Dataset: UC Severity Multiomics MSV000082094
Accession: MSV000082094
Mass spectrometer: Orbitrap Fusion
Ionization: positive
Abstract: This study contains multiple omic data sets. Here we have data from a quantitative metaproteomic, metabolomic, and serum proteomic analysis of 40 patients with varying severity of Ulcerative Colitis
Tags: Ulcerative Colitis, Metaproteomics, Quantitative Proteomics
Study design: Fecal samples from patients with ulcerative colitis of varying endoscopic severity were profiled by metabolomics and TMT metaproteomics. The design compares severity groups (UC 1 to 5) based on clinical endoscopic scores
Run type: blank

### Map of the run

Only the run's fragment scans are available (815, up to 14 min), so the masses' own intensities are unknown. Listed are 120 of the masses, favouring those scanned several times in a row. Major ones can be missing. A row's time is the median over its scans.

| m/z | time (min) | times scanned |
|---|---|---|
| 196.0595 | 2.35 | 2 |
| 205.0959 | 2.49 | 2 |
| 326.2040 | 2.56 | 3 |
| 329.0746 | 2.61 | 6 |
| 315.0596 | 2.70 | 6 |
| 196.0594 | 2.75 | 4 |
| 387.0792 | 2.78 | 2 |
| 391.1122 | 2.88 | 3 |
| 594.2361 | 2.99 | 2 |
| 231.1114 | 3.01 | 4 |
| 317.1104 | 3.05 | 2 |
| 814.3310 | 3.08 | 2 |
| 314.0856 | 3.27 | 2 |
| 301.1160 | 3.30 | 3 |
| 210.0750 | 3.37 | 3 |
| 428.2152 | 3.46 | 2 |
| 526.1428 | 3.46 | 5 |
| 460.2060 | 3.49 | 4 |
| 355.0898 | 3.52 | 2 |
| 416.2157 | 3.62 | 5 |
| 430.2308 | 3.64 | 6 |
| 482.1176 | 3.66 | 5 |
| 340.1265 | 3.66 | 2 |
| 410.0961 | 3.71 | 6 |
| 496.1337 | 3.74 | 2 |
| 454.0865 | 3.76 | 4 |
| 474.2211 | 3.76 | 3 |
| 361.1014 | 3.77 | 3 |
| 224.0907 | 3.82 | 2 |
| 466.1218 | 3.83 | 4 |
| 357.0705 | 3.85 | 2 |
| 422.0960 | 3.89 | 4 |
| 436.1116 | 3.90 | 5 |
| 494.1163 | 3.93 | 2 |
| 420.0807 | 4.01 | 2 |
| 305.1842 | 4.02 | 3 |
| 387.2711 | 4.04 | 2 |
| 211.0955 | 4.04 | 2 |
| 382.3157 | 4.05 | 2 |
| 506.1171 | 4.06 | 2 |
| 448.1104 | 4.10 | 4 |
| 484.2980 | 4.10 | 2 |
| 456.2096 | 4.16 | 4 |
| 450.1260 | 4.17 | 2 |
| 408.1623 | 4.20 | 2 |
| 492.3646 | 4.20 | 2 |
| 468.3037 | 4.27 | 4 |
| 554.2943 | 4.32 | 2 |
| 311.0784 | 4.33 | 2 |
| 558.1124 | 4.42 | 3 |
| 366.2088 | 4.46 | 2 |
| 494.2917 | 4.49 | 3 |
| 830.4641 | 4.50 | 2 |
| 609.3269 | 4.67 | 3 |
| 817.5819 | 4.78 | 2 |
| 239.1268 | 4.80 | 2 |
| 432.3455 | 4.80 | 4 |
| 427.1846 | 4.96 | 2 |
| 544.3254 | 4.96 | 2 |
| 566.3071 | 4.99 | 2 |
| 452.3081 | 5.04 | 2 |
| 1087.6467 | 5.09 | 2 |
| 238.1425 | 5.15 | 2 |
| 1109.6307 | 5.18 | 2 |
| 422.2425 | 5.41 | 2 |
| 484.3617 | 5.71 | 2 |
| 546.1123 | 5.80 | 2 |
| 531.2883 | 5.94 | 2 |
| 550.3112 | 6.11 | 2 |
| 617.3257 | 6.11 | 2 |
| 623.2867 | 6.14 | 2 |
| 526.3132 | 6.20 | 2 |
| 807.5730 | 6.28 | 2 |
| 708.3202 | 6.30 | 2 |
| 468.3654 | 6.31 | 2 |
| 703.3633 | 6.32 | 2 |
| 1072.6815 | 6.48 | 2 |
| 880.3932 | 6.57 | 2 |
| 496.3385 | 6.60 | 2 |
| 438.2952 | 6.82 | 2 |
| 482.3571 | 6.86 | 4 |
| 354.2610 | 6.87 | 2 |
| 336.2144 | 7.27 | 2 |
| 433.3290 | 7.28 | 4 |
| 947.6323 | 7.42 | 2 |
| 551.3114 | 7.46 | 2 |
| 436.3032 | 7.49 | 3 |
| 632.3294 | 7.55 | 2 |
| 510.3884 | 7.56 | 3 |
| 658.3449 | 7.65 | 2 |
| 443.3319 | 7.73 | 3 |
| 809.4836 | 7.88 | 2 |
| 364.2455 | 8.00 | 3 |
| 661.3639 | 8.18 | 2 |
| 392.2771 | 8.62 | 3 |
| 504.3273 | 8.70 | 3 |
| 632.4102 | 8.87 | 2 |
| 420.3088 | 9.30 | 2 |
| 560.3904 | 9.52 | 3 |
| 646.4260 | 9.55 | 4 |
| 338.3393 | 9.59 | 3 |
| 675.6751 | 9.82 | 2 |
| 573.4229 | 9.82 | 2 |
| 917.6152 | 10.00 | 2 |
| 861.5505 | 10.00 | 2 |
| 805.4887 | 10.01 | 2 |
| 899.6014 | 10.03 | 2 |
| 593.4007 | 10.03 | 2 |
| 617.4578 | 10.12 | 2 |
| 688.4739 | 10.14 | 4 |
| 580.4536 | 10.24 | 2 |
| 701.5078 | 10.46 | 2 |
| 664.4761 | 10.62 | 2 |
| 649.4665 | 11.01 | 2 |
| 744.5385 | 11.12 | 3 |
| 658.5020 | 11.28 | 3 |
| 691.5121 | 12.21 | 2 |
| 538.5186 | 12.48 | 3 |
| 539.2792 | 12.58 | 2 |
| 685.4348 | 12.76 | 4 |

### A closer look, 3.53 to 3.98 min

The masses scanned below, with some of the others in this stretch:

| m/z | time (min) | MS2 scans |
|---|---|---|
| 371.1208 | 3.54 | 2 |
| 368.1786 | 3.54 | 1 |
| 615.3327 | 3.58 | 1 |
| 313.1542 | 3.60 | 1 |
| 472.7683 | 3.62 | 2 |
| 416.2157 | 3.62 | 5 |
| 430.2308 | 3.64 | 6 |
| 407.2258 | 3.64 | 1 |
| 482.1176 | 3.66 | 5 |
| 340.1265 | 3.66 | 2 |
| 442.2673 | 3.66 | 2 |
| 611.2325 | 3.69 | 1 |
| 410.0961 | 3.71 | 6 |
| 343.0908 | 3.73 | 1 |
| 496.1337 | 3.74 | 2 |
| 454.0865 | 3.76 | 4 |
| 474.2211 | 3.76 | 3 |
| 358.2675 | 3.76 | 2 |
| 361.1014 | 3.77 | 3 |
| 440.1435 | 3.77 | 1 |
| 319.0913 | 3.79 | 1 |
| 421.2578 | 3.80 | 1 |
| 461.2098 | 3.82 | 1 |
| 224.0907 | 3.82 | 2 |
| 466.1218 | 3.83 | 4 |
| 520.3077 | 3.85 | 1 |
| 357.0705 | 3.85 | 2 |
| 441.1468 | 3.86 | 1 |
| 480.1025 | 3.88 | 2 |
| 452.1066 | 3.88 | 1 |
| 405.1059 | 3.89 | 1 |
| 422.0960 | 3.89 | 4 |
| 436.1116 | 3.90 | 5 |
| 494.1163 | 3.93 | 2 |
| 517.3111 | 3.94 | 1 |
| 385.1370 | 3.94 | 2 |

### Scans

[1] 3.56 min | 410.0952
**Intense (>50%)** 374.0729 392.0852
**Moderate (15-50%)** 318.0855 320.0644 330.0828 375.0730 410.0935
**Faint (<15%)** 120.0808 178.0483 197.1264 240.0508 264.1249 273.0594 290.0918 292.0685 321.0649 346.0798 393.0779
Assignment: Likely formula C20H15N3O7 ([M+H]+, ion C20H16N3O7+).
Peaks:
- 120.0808 = C8H10N+
- 178.0483 = C9H8NO3+
- 240.0508 = C10H10NO6+
- 290.0918 = C17H12N3O2+
- 318.0855 = C18H12N3O3+ (C2H4O4 lost)
- 320.0644 = C17H10N3O4+ (C3H6O3 lost)
- 330.0828 = C16H14N2O6+•
- 346.0798 = C19H12N3O4+ (CH2O2 + H2O lost)
- 374.0729 = C20H12N3O5+ (2 H2O lost)
- 392.0852 = C20H14N3O6+ (H2O lost)
- 410.0935 = C20H16N3O7+ precursor

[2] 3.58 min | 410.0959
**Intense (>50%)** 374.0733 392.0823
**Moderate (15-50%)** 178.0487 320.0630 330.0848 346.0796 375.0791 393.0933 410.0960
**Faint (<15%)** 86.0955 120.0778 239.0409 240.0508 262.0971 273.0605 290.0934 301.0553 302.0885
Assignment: Likely formula C20H15N3O7 ([M+H]+, ion C20H16N3O7+).
Peaks:
- 178.0487 = C9H8NO3+
- 239.0409 = C10H9NO6+•
- 240.0508 = C10H10NO6+
- 262.0971 = C16H12N3O+
- 330.0848 = C19H12N3O3+ (CH4O4 lost)
- 346.0796 = C19H12N3O4+ (CH2O2 + H2O lost)
- 374.0733 = C20H12N3O5+ (2 H2O lost)
- 393.0933 = C20H15N3O6+•
- 410.0960 = C20H16N3O7+ precursor

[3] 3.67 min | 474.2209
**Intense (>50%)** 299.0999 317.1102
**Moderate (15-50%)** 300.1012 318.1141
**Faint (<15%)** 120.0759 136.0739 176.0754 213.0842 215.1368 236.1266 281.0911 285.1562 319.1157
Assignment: Ion formula C24H32N3O7+; adduct and structure open.
Peaks:
- 281.0911 = C16H13N2O3+
- 299.0999 = C16H15N2O4+
- 317.1102 = C16H17N2O5+

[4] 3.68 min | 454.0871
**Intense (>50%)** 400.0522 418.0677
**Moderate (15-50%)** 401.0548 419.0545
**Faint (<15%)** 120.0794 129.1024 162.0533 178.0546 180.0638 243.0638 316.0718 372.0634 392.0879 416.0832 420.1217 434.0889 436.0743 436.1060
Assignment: Mass differences fit 2 H2O to 418.0677. Fragments with one fitting formula: 129.1024 C6H13N2O+. No formula scored well. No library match.

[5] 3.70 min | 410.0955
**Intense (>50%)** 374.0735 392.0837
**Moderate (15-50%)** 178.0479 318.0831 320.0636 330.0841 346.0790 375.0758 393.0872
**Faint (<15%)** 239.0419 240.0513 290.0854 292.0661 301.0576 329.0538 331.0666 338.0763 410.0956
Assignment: Likely formula C20H15N3O7 ([M+H]+, ion C20H16N3O7+).
Peaks:
- 178.0479 = C9H8NO3+
- 320.0636 = C17H10N3O4+ (C3H6O3 lost)
- 330.0841 = C19H12N3O3+ (CH4O4 lost)
- 338.0763 = C17H12N3O5+ (C3H4O2 lost)
- 346.0790 = C19H12N3O4+ (CH2O2 + H2O lost)
- 374.0735 = C20H12N3O5+ (2 H2O lost)
- 392.0837 = C20H14N3O6+ (H2O lost)
- 410.0956 = C20H16N3O7+ precursor

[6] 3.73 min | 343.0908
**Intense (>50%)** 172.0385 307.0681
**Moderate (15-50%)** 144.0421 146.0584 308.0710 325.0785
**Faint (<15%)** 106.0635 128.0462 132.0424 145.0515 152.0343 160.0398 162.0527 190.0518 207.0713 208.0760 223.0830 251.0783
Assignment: Likely formula C17H14N2O6 ([M+H]+, ion C17H15N2O6+).
Peaks:
- 106.0635 = C7H8N+
- 146.0584 = C9H8NO+
- 152.0343 = C7H6NO3+
- 160.0398 = C9H6NO2+
- 172.0385 = C10H6NO2+
- 208.0760 = C14H10NO+
- 307.0681 = C17H11N2O4+ (2 H2O lost)
- 325.0785 = C17H13N2O5+ (H2O lost)

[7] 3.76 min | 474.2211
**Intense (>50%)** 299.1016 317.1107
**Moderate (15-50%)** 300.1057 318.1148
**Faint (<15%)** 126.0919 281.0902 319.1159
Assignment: Ion formula C24H32N3O7+; adduct and structure open.
Peaks:
- 281.0902 = C16H13N2O3+
- 299.1016 = C16H15N2O4+
- 317.1107 = C16H17N2O5+

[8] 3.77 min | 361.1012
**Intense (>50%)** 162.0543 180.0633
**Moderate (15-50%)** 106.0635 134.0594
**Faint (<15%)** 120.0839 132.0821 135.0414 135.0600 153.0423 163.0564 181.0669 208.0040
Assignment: Likely formula C17H16N2O7 ([M+H]+, ion C17H17N2O7+).
Peaks:
- 106.0635 = C7H8N+
- 134.0594 = C8H8NO+
- 162.0543 = C9H8NO2+

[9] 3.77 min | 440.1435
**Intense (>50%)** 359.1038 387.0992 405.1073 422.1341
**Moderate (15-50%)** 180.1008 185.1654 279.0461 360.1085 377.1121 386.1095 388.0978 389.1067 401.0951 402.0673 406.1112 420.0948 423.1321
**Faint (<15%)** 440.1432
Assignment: Best ion formula, uncertain: C22H22N3O7+. A better scan would help confirm this.
Peaks:
- 180.1008 = C10H14NO2+
- 279.0461 = C11H9N3O6+•
- 359.1038 = C21H15N2O4+
- 377.1121 = C21H17N2O5+ (CH5NO2 lost)
- 405.1073 = C22H17N2O6+ (H2O + NH3 lost)
- 422.1341 = C22H20N3O6+ (H2O lost)
- 440.1432 = C22H22N3O7+ precursor

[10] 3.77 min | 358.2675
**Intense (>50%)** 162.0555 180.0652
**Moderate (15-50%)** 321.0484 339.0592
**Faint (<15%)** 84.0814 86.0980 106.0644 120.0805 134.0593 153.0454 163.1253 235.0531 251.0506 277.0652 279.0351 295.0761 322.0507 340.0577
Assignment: Fragments with one fitting formula: 120.0805 C8H10N+, 106.0644 C7H8N+. No formula scored well. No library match.

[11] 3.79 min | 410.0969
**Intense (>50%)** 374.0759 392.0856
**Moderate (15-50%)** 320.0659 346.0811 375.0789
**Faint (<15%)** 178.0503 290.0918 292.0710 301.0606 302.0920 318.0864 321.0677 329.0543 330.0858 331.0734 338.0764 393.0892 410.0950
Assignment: Likely formula C20H15N3O7 ([M+H]+, ion C20H16N3O7+).
Peaks:
- 178.0503 = C9H8NO3+
- 290.0918 = C17H12N3O2+
- 292.0710 = C16H10N3O3+
- 302.0920 = C18H12N3O2+
- 318.0864 = C18H12N3O3+ (C2H4O4 lost)
- 320.0659 = C17H10N3O4+ (C3H6O3 lost)
- 330.0858 = C19H12N3O3+ (CH4O4 lost)
- 338.0764 = C17H12N3O5+ (C3H4O2 lost)
- 346.0811 = C19H12N3O4+ (CH2O2 + H2O lost)
- 374.0759 = C20H12N3O5+ (2 H2O lost)
- 392.0856 = C20H14N3O6+ (H2O lost)
- 410.0950 = C20H16N3O7+ precursor

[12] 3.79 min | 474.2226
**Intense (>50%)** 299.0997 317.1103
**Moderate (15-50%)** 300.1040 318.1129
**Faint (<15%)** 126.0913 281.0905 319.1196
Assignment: Ion formula C24H32N3O7+; adduct and structure open.
Peaks:
- 281.0905 = C16H13N2O3+
- 299.0997 = C16H15N2O4+
- 317.1103 = C16H17N2O5+

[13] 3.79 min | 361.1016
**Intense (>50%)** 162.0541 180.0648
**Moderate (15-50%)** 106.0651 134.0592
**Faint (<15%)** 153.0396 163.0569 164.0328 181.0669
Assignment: Likely formula C17H16N2O7 ([M+H]+, ion C17H17N2O7+).
Peaks:
- 106.0651 = C7H8N+
- 134.0592 = C8H8NO+
- 153.0396 = C4H9O6+
- 162.0541 = C9H8NO2+
- 180.0648 = C9H10NO3+

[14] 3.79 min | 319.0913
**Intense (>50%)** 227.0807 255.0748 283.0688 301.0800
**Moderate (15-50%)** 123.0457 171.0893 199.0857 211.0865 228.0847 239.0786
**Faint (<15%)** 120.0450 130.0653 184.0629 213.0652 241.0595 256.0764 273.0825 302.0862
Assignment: Likely formula C15H14N2O6 ([M+H]+, ion C15H15N2O6+).
Peaks:
- 120.0450 = C7H6NO+
- 130.0653 = C9H8N+
- 184.0629 = C11H8N2O+•
- 199.0857 = C12H11N2O+
- 211.0865 = C13H11N2O+
- 213.0652 = C12H9N2O2+
- 227.0807 = C13H11N2O2+ (C2H4O4 lost)
- 239.0786 = C11H13NO5+•
- 241.0595 = C13H9N2O3+ (C2H6O3 lost)
- 255.0748 = C14H11N2O3+ (CH2O2 + H2O lost)
- 283.0688 = C15H11N2O4+ (2 H2O lost)
- 301.0800 = C15H13N2O5+ (H2O lost)

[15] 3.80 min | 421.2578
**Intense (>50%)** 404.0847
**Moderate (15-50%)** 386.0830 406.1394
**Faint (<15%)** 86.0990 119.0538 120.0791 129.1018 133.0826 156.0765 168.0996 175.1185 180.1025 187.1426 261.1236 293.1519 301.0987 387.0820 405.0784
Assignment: No formula scored well. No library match.

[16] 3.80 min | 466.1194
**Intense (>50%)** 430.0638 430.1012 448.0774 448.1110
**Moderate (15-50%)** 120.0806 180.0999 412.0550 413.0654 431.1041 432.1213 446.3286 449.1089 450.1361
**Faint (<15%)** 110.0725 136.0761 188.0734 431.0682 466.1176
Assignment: Mass differences fit H2O to 448.1110, 2 H2O to 430.1012. Fragments with one fitting formula: 136.0761 C8H10NO+, 120.0806 C8H10N+. Often a marker: 120.0806 (phenylalanine immonium); isomers are possible. No formula scored well. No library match.

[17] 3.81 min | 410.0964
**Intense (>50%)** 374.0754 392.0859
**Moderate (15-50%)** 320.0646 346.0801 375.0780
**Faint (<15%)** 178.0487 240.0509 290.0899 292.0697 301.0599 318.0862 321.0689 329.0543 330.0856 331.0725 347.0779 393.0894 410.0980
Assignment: Likely formula C20H15N3O7 ([M+H]+, ion C20H16N3O7+).
Peaks:
- 178.0487 = C9H8NO3+
- 240.0509 = C10H10NO6+
- 290.0899 = C17H12N3O2+
- 292.0697 = C16H10N3O3+
- 318.0862 = C18H12N3O3+ (C2H4O4 lost)
- 320.0646 = C17H10N3O4+ (C3H6O3 lost)
- 330.0856 = C19H12N3O3+ (CH4O4 lost)
- 331.0725 = C19H11N2O4+ (CH5NO3 lost)
- 346.0801 = C19H12N3O4+ (CH2O2 + H2O lost)
- 374.0754 = C20H12N3O5+ (2 H2O lost)
- 392.0859 = C20H14N3O6+ (H2O lost)
- 410.0980 = C20H16N3O7+ precursor

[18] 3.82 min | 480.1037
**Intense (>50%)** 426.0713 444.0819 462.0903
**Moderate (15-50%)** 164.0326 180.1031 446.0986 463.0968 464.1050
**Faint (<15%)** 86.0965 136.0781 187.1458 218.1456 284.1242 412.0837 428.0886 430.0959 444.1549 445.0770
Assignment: Best ion formula, uncertain: C22H23ClNO9+.
Peaks:
- 86.0965 = C5H12N+
- 164.0326 = C8H6NO3+
- 284.1242 = C14H20O6+•
- 426.0713 = C22H17ClNO6+ (3 H2O lost)
- 444.0819 = C22H19ClNO7+ (2 H2O lost)
- 462.0903 = C22H21ClNO8+ (H2O lost)

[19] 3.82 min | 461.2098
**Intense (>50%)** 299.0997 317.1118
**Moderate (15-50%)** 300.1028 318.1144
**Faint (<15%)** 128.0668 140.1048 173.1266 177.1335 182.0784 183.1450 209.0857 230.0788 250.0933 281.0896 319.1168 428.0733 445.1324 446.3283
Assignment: Best ion formula, uncertain: C23H30N3O7+. What was isolated is the M+1 isotope of that ion.

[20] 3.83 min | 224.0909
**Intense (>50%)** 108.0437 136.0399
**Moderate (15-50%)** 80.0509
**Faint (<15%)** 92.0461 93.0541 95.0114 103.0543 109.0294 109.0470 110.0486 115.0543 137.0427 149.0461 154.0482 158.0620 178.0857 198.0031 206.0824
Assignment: Ion formula C11H14NO4+; adduct and structure open. Likely class: Benzene and substituted derivatives.
Peaks:
- 93.0541 = C3H9O3+
- 108.0437 = C6H6NO+
- 136.0399 = C7H6NO2+ (C4H8O2 lost)
- 154.0482 = C7H8NO3+ (C4H6O lost)
- 178.0857 = C10H12NO2+ (CH2O2 lost)

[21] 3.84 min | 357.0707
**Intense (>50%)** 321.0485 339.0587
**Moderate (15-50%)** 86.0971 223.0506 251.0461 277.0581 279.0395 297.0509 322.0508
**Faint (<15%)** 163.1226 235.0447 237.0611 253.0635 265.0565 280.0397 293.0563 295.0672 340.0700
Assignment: Likely formula C17H12N2O7 ([M+H]+, ion C17H13N2O7+).
Peaks:
- 223.0506 = C13H7N2O2+
- 277.0581 = C16H9N2O3+ (CH4O4 lost)
- 293.0563 = C16H9N2O4+ (CH2O2 + H2O lost)
- 297.0509 = C15H9N2O5+ (C2H4O2 lost)
- 321.0485 = C17H9N2O5+ (2 H2O lost)
- 339.0587 = C17H11N2O6+ (H2O lost)
- 340.0700 = C17H12N2O6+•

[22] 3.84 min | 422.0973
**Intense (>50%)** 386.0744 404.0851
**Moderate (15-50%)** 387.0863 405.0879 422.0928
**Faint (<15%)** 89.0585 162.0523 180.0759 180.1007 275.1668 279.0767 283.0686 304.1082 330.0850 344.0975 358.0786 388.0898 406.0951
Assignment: Fragments with one fitting formula: 89.0585 C4H9O2+. Ranked ion formulas (unconfirmed): C21H16N3O7+ 0.16. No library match.

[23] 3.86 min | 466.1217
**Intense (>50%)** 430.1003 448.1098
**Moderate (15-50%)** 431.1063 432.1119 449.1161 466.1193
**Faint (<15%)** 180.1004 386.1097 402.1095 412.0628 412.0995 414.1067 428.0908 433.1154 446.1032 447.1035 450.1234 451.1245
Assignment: Mass differences fit H2O to 448.1098, 2 H2O to 430.1003. No formula scored well. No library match.

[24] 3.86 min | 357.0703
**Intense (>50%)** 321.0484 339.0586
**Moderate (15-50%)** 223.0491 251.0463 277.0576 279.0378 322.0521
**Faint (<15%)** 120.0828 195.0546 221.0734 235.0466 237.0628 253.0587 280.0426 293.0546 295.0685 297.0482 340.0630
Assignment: Likely formula C17H12N2O7 ([M+H]+, ion C17H13N2O7+).
Peaks:
- 195.0546 = C12H7N2O+
- 223.0491 = C13H7N2O2+
- 235.0466 = C11H9NO5+•
- 253.0587 = C14H9N2O3+
- 293.0546 = C16H9N2O4+ (CH2O2 + H2O lost)
- 295.0685 = C16H11N2O4+ (CH2O3 lost)
- 297.0482 = C15H9N2O5+ (C2H4O2 lost)
- 321.0484 = C17H9N2O5+ (2 H2O lost)
- 339.0586 = C17H11N2O6+ (H2O lost)

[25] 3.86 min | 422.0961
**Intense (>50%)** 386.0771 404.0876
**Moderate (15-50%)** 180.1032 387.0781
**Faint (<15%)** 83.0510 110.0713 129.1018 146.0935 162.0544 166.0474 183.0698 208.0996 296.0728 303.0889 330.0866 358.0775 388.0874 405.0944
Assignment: Best ion formula, uncertain: C21H16N3O7+.
Peaks:
- 110.0713 = C5H8N3+
- 330.0866 = C19H12N3O3+ (C2H4O4 lost)
- 386.0771 = C21H12N3O5+ (2 H2O lost)
- 404.0876 = C21H14N3O6+ (H2O lost)
- 405.0944 = C21H15N3O6+•

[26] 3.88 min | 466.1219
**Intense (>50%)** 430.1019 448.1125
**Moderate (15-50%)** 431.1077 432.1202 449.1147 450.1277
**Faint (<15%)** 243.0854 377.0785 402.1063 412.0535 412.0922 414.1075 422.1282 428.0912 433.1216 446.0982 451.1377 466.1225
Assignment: Mass differences fit H2O to 448.1125, 2 H2O to 430.1019. Ranked ion formulas (unconfirmed): C23H20N3O8+ 0.31. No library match.

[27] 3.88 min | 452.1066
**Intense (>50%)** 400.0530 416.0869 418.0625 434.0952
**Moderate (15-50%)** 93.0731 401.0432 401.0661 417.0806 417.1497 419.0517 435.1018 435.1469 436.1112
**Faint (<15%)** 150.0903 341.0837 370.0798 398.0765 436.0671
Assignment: Mass differences fit H2O to 434.0952, 2 H2O to 416.0869, 3 H2O to 398.0765. Ranked ion formulas (unconfirmed): C22H18N3O8+ 0.32. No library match.

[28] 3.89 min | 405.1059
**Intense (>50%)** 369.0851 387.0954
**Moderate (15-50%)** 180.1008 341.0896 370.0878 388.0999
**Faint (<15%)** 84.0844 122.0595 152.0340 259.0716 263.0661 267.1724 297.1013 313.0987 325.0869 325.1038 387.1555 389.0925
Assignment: Best ion formula, uncertain: C22H17N2O6+.
Chance of each structure for C22H16N2O6 [M+H]+:
- 0.21 O=C(O)c1ccc(N=Cc2ccc(C=Nc3ccc(C(=O)O)c(O)c3)cc2)cc1O
- 0.04 O=C(O)c1ccc(O)cc1N=Cc1ccc(C=Nc2cc(O)ccc2C(=O)O)cc1
- 0.03 O=C(O)c1cc(N=Cc2ccc(C=Nc3ccc(O)c(C(=O)O)c3)cc2)ccc1O
- 0.72 something else
Peaks:
- 122.0595 = C7H8NO+
- 152.0340 = C7H6NO3+
- 259.0716 = C13H11N2O4+
- 263.0661 = C12H11N2O5+
- 297.1013 = C20H13N2O+
- 341.0896 = C21H13N2O3+ (CH2O2 + H2O lost)
- 369.0851 = C22H13N2O4+ (2 H2O lost)
- 387.0954 = C22H15N2O5+ (H2O lost)

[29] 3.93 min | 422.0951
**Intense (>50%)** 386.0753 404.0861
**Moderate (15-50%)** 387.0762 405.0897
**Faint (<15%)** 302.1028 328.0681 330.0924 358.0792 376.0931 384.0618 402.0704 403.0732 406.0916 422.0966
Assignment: Best ion formula, uncertain: C21H16N3O7+.
Peaks:
- 358.0792 = C20H12N3O4+ (CH2O2 + H2O lost)
- 376.0931 = C20H14N3O5+ (CH2O2 lost)
- 386.0753 = C21H12N3O5+ (2 H2O lost)
- 404.0861 = C21H14N3O6+ (H2O lost)
- 422.0966 = C21H16N3O7+ precursor

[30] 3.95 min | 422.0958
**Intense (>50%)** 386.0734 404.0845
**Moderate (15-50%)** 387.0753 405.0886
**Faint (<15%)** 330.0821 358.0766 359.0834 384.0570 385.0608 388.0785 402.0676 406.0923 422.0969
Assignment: Best ion formula, uncertain: C21H16N3O7+.
Peaks:
- 386.0734 = C21H12N3O5+ (2 H2O lost)
- 404.0845 = C21H14N3O6+ (H2O lost)
- 422.0969 = C21H16N3O7+ precursor

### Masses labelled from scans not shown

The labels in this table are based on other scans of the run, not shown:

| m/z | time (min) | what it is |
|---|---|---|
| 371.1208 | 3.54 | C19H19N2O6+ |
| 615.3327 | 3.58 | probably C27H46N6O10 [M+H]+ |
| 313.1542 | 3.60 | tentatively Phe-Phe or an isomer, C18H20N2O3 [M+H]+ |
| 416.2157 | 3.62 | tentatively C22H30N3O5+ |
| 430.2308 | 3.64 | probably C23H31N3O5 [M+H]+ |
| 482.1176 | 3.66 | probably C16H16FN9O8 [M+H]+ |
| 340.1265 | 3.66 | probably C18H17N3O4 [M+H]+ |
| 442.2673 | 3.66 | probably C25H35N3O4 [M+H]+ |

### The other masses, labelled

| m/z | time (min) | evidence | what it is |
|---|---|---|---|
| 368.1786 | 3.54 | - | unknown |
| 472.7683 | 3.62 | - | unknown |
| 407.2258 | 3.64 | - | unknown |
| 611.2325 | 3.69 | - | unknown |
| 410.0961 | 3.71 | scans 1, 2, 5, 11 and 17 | probably C20H15N3O7 [M+H]+ |
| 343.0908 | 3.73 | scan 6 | probably C17H14N2O6 [M+H]+ |
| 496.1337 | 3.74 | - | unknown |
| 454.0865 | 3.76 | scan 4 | unknown |
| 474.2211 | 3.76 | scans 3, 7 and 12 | C24H32N3O7+ |
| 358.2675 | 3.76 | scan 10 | unknown |
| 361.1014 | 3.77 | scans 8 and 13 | probably C17H16N2O7 [M+H]+ |
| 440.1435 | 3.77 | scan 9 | tentatively C22H22N3O7+ |
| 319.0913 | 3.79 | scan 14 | probably C15H14N2O6 [M+H]+ |
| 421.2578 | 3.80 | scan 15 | unknown |
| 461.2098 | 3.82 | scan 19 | perhaps an isotope peak of C23H30N3O7+ |
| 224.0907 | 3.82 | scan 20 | C11H14NO4+ |
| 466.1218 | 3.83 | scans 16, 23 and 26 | unknown |
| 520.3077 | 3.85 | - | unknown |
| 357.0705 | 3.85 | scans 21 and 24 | probably C17H12N2O7 [M+H]+ |
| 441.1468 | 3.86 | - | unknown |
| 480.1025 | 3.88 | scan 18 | tentatively C22H23ClNO9+ |
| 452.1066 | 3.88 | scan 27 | unknown |
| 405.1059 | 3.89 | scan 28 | tentatively C22H17N2O6+ |
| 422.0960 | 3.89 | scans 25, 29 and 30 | tentatively C21H16N3O7+ |
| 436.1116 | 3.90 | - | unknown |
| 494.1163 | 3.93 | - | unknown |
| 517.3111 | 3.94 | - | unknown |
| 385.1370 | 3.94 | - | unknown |